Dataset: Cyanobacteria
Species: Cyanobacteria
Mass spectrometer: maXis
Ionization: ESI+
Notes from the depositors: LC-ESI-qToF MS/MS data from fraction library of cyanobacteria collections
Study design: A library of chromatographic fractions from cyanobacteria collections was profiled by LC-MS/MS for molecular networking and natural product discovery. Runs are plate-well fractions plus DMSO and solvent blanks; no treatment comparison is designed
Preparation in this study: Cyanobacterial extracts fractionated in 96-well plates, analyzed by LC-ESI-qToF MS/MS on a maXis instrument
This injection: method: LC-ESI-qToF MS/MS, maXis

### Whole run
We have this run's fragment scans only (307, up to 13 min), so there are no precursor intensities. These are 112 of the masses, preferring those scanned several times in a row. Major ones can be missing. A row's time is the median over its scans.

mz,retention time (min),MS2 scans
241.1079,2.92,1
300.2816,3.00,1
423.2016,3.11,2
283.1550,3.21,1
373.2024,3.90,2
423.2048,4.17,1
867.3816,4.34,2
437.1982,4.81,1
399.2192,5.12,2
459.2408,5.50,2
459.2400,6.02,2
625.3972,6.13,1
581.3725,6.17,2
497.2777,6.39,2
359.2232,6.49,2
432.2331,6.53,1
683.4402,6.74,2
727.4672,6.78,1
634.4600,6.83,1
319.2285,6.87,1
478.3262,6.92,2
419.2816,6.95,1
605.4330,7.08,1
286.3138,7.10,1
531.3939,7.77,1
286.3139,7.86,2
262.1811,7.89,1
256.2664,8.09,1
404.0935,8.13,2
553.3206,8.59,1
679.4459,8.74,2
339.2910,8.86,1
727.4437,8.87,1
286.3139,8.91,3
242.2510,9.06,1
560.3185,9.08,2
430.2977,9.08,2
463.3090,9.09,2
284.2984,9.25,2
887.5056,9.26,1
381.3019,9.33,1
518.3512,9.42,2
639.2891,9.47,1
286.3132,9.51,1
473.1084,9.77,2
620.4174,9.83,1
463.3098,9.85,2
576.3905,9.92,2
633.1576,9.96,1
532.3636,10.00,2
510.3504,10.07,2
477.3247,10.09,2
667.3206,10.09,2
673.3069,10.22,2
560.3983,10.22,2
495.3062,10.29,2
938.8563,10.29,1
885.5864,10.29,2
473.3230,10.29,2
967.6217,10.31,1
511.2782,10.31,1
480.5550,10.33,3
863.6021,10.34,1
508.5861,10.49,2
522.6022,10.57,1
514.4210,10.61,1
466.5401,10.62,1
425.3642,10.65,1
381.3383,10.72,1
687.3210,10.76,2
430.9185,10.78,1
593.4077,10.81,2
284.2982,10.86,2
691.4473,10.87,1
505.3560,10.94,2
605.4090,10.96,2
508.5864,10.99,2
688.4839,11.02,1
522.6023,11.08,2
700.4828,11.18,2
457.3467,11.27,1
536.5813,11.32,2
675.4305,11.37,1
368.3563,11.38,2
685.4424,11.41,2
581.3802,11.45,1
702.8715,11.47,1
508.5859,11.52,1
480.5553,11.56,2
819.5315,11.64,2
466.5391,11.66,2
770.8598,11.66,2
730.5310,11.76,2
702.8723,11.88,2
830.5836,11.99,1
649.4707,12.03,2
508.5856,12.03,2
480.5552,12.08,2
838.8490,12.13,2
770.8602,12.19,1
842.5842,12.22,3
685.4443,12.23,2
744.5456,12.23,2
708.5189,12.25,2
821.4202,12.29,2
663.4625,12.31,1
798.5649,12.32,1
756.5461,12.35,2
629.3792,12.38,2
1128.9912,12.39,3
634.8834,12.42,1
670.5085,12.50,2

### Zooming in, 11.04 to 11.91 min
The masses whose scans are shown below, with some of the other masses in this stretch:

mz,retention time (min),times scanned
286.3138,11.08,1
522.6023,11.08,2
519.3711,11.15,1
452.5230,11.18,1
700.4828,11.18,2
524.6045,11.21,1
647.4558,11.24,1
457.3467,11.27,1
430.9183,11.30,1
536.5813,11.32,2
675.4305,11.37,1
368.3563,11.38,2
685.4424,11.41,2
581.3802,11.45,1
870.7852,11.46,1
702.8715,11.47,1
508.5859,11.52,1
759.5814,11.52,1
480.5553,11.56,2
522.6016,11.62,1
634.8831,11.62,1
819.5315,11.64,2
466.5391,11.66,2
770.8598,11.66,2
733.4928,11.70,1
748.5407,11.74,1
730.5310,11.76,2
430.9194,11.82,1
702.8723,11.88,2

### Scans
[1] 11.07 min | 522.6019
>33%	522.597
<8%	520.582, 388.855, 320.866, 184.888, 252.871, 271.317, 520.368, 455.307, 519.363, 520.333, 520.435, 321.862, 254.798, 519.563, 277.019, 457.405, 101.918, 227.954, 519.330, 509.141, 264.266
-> Best ion formula, uncertain: C36H76N+. A better scan would help confirm this.

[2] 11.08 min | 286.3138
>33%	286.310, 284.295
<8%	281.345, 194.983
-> Best ion formula, uncertain: C18H40NO+. A better scan would help confirm this.

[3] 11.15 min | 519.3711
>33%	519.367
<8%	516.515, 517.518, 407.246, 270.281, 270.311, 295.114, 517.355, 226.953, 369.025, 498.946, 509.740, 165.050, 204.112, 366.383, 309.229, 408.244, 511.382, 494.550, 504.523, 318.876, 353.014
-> Best ion formula, uncertain: C29H52NaO6+. A better scan would help confirm this.

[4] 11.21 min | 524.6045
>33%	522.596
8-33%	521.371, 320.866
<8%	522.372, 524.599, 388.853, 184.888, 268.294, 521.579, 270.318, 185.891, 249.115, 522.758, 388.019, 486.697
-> Likely inorganic or metal-containing ion. Confidence 0.80.

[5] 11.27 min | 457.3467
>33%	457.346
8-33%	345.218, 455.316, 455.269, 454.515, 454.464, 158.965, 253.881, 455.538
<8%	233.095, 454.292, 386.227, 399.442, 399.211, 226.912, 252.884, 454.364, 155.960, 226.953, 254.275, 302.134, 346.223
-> Best ion formula, uncertain: C24H51NaO4P+. A better scan would help confirm this.

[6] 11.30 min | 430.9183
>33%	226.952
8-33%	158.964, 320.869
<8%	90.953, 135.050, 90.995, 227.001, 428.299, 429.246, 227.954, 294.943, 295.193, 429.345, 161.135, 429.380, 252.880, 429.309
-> Likely inorganic or metal-containing ion. Confidence 0.80.

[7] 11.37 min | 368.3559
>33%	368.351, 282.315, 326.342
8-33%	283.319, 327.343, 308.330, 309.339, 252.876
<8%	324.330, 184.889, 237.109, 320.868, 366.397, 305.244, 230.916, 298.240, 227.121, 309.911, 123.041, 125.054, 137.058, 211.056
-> Precursor loses C2H2O to 326.342. Best ion formula, uncertain: C23H46NO2+. A better scan would help confirm this. Confidence 0.76.

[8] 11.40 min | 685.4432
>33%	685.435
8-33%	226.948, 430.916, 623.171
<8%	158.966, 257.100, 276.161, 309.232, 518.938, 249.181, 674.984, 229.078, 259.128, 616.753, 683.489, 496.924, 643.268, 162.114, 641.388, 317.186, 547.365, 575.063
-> Best ion formula, uncertain: C42H63NaO4P+. Another ion of the same compound would help confirm this.

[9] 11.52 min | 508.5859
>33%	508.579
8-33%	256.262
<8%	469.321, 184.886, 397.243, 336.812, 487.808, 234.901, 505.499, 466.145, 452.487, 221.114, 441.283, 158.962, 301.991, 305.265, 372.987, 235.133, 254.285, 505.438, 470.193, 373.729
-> Best ion formula, uncertain: C35H74N+. A better scan would help confirm this.

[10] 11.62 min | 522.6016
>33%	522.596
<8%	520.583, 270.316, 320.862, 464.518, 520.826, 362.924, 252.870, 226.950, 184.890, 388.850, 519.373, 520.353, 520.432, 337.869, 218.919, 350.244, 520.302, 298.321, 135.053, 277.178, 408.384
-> Best ion formula, uncertain: C36H76N+. A better scan would help confirm this.

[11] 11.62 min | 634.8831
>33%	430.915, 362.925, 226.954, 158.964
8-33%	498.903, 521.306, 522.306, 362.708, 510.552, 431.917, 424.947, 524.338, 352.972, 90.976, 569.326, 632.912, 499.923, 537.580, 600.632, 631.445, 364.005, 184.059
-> Likely inorganic or metal-containing ion. A better scan would help confirm this. Confidence 0.69.

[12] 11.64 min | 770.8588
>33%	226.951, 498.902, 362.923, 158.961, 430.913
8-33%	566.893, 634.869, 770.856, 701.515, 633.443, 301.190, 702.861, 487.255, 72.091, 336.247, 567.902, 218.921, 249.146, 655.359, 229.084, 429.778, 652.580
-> Likely salt cluster ion: C11H7O18F6Na10+. A better scan would help confirm this. Confidence 0.88.

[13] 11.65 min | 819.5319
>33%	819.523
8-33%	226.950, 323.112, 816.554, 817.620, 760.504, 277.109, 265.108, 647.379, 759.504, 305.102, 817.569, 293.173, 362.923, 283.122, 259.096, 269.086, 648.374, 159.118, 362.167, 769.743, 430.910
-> Precursor loses C2H4O2 to 759.504. Best ion formula, uncertain: C44H76NaO12+. A better scan would help confirm this. Confidence 0.73.

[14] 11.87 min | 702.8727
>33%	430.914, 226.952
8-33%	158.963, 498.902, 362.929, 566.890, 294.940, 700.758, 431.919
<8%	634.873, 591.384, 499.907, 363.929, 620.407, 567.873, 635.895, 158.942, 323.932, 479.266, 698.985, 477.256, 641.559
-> Likely salt cluster ion: C10H6O16F6Na9+. Confidence 0.91.

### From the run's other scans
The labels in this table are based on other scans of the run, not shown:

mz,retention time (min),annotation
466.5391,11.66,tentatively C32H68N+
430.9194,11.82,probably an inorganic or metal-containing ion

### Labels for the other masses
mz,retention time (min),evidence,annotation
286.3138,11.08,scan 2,tentatively C18H40NO+
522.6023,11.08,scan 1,tentatively C36H76N+
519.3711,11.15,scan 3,tentatively C29H52NaO6+
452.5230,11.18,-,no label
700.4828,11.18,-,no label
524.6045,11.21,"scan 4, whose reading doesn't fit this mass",no label
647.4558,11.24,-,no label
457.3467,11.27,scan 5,tentatively C24H51NaO4P+
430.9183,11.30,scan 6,probably an inorganic or metal-containing ion
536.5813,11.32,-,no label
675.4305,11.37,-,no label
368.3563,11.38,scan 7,tentatively C23H46NO2+
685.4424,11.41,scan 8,tentatively C42H63NaO4P+
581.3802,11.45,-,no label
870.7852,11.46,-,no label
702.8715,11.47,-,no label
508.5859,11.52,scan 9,tentatively C35H74N+
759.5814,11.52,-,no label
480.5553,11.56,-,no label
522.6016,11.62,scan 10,tentatively C36H76N+
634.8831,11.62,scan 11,probably an inorganic or metal-containing ion
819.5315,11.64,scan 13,tentatively C44H76NaO12+
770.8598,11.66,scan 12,probably a salt cluster ion
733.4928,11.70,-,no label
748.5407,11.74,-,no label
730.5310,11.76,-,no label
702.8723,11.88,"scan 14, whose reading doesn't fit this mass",no label